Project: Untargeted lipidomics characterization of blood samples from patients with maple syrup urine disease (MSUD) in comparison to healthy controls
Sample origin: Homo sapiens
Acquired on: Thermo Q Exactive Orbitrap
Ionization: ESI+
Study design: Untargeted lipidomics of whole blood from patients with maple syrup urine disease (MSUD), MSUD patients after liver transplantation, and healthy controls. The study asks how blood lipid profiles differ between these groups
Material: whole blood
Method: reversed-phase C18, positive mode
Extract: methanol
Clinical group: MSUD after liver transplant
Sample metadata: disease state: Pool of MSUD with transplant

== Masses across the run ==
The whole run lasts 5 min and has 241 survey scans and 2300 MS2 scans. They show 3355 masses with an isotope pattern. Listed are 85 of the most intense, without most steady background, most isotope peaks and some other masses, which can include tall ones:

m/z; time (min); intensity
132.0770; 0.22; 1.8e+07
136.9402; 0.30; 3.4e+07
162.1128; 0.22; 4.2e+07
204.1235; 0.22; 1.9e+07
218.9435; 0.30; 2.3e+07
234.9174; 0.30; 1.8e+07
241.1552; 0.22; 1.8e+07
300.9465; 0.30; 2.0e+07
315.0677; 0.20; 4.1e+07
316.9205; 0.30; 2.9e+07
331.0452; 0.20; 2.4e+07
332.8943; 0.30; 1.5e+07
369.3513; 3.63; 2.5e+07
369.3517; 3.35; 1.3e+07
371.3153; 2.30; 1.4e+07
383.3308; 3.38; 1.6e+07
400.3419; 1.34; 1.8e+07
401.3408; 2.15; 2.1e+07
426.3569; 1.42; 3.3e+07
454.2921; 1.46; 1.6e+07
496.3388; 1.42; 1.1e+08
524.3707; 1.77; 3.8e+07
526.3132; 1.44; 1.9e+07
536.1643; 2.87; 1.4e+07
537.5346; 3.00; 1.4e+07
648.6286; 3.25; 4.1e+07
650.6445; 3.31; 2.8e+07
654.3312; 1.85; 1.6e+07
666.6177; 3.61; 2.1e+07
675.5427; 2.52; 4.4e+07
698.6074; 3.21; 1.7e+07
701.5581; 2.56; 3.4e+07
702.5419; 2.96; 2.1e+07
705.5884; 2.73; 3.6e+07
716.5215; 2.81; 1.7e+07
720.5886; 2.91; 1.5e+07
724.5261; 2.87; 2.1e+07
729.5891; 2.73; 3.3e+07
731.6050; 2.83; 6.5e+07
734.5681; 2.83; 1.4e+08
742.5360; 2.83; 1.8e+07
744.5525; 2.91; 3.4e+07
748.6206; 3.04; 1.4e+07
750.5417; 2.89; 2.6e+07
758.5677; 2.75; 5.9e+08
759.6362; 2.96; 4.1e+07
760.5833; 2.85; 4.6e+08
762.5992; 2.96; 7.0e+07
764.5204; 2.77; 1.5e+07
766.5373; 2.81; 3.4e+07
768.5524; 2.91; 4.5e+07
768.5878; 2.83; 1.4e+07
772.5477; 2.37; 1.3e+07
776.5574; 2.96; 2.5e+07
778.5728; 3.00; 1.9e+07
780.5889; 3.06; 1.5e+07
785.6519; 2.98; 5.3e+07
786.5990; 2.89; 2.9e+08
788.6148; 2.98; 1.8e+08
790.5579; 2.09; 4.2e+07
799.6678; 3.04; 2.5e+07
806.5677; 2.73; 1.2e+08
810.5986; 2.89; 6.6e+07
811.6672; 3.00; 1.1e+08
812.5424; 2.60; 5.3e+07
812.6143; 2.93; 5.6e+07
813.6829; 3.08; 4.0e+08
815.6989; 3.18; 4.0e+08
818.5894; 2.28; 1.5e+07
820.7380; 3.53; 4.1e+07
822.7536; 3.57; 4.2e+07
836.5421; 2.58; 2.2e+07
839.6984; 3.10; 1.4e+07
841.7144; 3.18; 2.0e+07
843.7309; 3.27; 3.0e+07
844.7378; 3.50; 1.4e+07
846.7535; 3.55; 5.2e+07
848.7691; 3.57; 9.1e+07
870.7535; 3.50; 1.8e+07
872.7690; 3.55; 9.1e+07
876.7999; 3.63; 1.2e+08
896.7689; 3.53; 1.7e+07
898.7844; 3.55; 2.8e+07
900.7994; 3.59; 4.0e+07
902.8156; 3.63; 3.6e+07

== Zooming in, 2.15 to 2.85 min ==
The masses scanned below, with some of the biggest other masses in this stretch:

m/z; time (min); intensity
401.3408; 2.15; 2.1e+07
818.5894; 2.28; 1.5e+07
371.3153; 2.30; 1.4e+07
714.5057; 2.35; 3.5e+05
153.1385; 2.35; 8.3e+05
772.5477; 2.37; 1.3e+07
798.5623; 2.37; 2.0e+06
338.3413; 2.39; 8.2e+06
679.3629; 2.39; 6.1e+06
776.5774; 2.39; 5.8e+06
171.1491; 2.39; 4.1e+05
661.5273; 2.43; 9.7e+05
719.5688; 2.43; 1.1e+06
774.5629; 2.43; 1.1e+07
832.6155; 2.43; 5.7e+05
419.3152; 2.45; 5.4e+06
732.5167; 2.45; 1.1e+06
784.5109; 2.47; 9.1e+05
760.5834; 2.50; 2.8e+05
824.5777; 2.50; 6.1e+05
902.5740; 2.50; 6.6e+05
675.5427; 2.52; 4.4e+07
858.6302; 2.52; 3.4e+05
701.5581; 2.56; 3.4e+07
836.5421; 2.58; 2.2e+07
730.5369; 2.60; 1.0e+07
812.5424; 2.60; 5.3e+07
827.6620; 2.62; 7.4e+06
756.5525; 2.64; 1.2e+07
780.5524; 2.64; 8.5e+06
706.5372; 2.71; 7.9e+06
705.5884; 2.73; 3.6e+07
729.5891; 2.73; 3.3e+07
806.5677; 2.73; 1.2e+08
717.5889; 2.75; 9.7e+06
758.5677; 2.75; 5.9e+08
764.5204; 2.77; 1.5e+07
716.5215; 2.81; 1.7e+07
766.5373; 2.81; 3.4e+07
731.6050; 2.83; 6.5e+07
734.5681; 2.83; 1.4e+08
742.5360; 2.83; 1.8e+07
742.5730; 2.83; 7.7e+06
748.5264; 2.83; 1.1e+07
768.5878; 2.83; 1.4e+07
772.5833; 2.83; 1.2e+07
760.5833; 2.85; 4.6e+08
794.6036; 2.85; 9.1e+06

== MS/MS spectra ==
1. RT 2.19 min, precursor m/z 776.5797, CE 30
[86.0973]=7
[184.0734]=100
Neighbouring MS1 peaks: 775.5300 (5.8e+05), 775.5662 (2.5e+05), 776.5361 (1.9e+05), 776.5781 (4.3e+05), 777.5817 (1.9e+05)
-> The ion is C42H83NO9P+.
Peaks:
- 86.0973 C5H12N+
- 184.0734 C5H15NO4P+

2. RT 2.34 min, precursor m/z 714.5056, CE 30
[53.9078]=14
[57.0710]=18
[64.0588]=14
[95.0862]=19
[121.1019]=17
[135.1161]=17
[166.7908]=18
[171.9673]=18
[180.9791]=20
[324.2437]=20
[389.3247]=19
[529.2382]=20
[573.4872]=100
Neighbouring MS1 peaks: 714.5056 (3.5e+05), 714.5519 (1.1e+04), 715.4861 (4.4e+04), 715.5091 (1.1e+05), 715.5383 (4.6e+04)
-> Fragments are those of a phosphatidylethanolamine. Mass fits PE 34:3, C39H72NO8P, as [M+H]+.
Peaks:
- 57.0710 C4H9+
- 95.0862 C7H11+
- 121.1019 C9H13+

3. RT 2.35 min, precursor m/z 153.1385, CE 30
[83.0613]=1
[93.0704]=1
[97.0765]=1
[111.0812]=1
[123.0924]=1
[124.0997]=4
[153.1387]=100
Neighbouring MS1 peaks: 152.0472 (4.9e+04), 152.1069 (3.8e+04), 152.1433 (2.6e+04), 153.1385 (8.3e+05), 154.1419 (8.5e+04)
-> The ion is C9H17N2+.
Peaks:
- 83.0613 C4H7N2+ (C5H10 lost)
- 93.0704 C7H9+ (C2H8N2 lost)
- 97.0765 C5H9N2+ (C4H8 lost)
- 123.0924 C7H11N2+ (C2H6 lost)
- 153.1387 precursor

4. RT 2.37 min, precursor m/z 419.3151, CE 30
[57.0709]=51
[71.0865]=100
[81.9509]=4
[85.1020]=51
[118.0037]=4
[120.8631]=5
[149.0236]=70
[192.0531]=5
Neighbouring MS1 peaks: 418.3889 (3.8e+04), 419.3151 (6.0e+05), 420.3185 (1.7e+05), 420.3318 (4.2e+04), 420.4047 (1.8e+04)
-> C26H43O4+ fits the precursor's mass; [M+H]+ of C26H42O4. Structure not assigned.
Peaks:
- 57.0709 C4H9+
- 71.0865 C5H11+
- 85.1020 C6H13+
- 149.0236 C8H5O3+

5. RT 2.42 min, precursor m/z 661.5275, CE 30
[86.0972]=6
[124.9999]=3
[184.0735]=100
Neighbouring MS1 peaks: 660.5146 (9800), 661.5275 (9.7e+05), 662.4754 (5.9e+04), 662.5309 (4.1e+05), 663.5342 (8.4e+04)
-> C36H74N2O6P+; most likely C36H73N2O6P as [M+H]+. No structure assigned.
Peaks:
- 86.0972 C5H12N+
- 184.0735 C5H15NO4P+

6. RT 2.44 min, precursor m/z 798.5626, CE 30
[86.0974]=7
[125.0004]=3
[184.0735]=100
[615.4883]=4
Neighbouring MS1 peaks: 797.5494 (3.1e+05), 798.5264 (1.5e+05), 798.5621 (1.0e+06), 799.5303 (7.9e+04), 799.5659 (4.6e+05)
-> The ion is C42H82NNaO9P+. This ion alone may not settle the call.
Peaks:
- 86.0974 C5H12N+

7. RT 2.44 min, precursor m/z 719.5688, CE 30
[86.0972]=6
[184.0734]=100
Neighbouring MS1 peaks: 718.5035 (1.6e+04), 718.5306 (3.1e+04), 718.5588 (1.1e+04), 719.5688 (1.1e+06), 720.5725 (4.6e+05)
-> C39H80N2O7P+; most likely C39H79N2O7P as [M+H]+. No structure assigned.
Peaks:
- 86.0972 C5H12N+
- 184.0734 C5H15NO4P+

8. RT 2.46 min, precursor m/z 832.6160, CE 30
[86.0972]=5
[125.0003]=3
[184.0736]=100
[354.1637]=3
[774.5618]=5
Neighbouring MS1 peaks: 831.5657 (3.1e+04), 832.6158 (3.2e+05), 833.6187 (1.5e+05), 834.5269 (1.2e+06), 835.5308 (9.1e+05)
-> Precursor ion composition C49H87NO7P+; no structure assigned.
Peaks:
- 86.0972 C5H12N+
- 184.0736 C5H15NO4P+

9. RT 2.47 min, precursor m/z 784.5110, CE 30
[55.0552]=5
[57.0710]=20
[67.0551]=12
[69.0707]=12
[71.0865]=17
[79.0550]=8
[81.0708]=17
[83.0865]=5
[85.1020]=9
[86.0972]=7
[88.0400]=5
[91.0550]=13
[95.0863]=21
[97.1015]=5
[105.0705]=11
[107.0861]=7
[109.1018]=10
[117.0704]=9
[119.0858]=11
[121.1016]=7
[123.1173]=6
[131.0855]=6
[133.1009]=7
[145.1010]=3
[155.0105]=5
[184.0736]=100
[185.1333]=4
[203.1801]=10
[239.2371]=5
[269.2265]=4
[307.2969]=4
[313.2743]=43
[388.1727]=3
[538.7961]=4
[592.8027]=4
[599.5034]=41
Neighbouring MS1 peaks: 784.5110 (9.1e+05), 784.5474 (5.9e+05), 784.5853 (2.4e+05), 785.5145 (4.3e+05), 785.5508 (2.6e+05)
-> PS 36:4, C42H74NO10P, [M+H]+; phosphatidylserine by its class-specific fragments. Sum composition; the individual chains are not resolved.
Peaks:
- 55.0552 C4H7+
- 57.0710 C4H9+
- 67.0551 C5H7+
- 69.0707 C5H9+
- 71.0865 C5H11+
- 79.0550 C6H7+
- 81.0708 C6H9+
- 83.0865 C6H11+
- 85.1020 C6H13+
- 88.0400 C3H6NO2+
- 91.0550 C7H7+
- 95.0863 C7H11+
- 97.1015 C7H13+
- 105.0705 C8H9+
- 107.0861 C8H11+
- 109.1018 C8H13+
- 117.0704 C9H9+
- 119.0858 C9H11+
- 121.1016 C9H13+
- 123.1173 C9H15+
- 131.0855 C10H11+
- 133.1009 C10H13+
- 155.0105 C3H8O5P+
- 203.1801 C15H23+
- 239.2371 C16H31O+
- 313.2743 C19H37O3+

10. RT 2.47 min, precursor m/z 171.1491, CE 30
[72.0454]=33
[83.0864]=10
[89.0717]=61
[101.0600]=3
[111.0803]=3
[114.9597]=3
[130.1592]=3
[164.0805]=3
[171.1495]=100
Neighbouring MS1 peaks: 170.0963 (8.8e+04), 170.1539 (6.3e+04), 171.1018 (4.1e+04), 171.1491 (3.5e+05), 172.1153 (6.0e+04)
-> C9H19N2O+; most likely C9H18N2O as [M+H]+. No structure assigned.
Peaks:
- 72.0454 C3H6NO+ (C6H13N lost)
- 83.0864 C6H11+ (C3H8N2O lost)
- 89.0717 C3H9N2O+ (C6H10 lost)
- 111.0803 C7H11O+ (C2H8N2 lost)
- 171.1495 precursor
Chance of each structure for C9H18N2O [M+H]+:
- 3-Cyclohexyl-1,1-dimethylurea, CN(C)C(=O)NC1CCCCC1 (36%)
- other (64%)

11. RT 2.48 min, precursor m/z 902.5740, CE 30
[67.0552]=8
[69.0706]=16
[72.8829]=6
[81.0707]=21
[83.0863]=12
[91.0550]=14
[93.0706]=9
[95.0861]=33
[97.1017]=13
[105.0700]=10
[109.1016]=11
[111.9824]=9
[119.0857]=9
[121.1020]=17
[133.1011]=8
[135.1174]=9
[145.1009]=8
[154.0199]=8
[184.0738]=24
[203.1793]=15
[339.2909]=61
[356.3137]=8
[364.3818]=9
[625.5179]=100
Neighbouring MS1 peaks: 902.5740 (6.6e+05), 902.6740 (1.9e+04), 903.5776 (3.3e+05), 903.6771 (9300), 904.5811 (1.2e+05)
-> The ion is C47H85NO13P+. Class: Glycerophospholipids.
Peaks:
- 67.0552 C5H7+
- 69.0706 C5H9+
- 81.0707 C6H9+
- 83.0863 C6H11+
- 91.0550 C7H7+
- 93.0706 C7H9+
- 95.0861 C7H11+
- 97.1017 C7H13+
- 105.0700 C8H9+
- 109.1016 C8H13+
- 119.0857 C9H11+
- 121.1020 C9H13+
- 133.1011 C10H13+
- 135.1174 C10H15+
- 184.0738 C5H15NO4P+
- 339.2909 C21H39O3+
- 625.5179 C34H74O7P+

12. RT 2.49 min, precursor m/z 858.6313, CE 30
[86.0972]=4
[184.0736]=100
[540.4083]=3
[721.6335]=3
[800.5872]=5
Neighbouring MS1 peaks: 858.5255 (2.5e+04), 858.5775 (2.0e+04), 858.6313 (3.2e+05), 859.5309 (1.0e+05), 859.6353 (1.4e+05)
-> Precursor ion composition C51H89NO7P+; no structure assigned.
Peaks:
- 184.0736 C5H15NO4P+

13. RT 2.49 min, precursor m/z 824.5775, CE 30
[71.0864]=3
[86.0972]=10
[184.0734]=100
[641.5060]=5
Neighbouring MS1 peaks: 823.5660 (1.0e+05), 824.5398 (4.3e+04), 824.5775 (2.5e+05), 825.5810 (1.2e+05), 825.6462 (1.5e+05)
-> [M+H]+ of PC 38:5;O, C46H82NO9P.
Peaks:
- 86.0972 C5H12N+
- 184.0734 C5H15NO4P+

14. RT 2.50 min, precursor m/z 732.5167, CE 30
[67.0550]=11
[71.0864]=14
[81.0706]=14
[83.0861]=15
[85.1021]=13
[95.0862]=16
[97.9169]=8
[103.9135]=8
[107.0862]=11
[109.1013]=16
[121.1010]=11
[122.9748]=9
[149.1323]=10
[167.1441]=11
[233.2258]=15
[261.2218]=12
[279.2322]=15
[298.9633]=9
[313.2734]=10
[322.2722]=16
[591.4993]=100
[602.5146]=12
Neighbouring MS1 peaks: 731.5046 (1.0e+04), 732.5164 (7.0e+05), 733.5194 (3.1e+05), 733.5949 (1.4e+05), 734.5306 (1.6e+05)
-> The ion is C39H75NO9P+. Class: Glycerophospholipids.
Peaks:
- 67.0550 C5H7+
- 71.0864 C5H11+
- 81.0706 C6H9+
- 83.0861 C6H11+
- 85.1021 C6H13+
- 95.0862 C7H11+
- 107.0862 C8H11+
- 109.1013 C8H13+
- 121.1010 C9H13+
- 149.1323 C11H17+
- 167.1441 C11H19O+
- 261.2218 C18H29O+
- 279.2322 C18H31O2+
- 591.4993 C37H67O5+ (C2H8NO4P lost)

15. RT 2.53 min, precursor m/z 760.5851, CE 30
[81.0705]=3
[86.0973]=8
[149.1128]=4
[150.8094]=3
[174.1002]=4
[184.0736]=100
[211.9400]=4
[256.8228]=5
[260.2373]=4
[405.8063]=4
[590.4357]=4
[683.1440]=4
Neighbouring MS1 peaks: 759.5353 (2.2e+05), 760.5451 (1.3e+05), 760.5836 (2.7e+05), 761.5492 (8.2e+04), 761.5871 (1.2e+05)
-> Level 3: PC 34:1 | C42H82NO8P | [M+H]+.
Peaks:
- 86.0973 C5H12N+
- 184.0736 C5H15NO4P+

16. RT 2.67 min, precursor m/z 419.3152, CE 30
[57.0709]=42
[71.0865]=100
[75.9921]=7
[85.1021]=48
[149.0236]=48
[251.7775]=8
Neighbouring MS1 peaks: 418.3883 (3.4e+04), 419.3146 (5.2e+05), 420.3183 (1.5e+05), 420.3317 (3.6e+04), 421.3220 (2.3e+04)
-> Level 4: C26H43O4+.
Peaks:
- 57.0709 C4H9+
- 71.0865 C5H11+
- 85.1021 C6H13+
- 149.0236 C8H5O3+

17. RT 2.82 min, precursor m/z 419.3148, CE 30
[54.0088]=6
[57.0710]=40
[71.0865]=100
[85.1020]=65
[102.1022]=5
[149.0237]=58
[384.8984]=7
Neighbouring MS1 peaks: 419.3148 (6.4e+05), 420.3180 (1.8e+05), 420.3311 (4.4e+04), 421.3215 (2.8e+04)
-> Level 4: C26H43O4+.
Peaks:
- 57.0710 C4H9+
- 71.0865 C5H11+
- 85.1020 C6H13+
- 149.0237 C8H5O3+

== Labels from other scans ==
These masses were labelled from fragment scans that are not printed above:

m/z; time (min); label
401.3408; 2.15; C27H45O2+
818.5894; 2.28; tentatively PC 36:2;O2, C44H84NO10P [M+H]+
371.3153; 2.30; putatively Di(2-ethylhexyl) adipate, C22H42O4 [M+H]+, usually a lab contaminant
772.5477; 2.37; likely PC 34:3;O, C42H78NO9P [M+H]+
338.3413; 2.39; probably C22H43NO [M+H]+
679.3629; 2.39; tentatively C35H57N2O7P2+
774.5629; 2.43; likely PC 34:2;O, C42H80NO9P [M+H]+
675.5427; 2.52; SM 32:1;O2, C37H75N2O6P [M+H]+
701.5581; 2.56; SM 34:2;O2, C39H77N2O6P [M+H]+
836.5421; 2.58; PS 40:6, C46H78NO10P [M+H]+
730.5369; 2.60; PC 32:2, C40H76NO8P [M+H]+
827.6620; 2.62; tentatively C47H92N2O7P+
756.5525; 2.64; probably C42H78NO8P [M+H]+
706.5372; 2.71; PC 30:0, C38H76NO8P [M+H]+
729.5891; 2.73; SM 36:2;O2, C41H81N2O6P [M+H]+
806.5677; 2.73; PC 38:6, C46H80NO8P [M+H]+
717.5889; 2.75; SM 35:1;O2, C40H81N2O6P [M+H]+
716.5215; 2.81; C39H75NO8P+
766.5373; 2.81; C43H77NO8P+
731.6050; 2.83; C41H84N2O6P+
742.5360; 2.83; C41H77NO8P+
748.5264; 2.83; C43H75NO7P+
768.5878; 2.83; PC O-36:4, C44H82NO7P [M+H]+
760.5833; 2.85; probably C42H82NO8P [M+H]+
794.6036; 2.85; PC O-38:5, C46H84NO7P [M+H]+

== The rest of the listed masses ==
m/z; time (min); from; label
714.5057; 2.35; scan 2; PE 34:3, C39H72NO8P [M+H]+
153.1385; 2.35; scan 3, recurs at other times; C9H17N2+ (perhaps background, or a peak's tail)
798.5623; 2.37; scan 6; probably C42H82NNaO9P+
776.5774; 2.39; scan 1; C42H83NO9P+
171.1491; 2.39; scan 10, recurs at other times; probably C9H18N2O [M+H]+ (perhaps background, or a peak's tail)
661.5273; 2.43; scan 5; probably C36H73N2O6P [M+H]+
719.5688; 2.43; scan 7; probably C39H79N2O7P [M+H]+
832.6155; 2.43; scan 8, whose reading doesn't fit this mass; unknown
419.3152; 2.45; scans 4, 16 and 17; probably C26H42O4 [M+H]+
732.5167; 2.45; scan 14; C39H75NO9P+
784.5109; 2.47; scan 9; PS 36:4, C42H74NO10P [M+H]+
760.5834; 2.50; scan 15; PC 34:1, C42H82NO8P [M+H]+
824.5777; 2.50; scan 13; PC 38:5;O, C46H82NO9P [M+H]+
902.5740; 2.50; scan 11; C47H85NO13P+
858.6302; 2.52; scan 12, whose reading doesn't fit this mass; unknown
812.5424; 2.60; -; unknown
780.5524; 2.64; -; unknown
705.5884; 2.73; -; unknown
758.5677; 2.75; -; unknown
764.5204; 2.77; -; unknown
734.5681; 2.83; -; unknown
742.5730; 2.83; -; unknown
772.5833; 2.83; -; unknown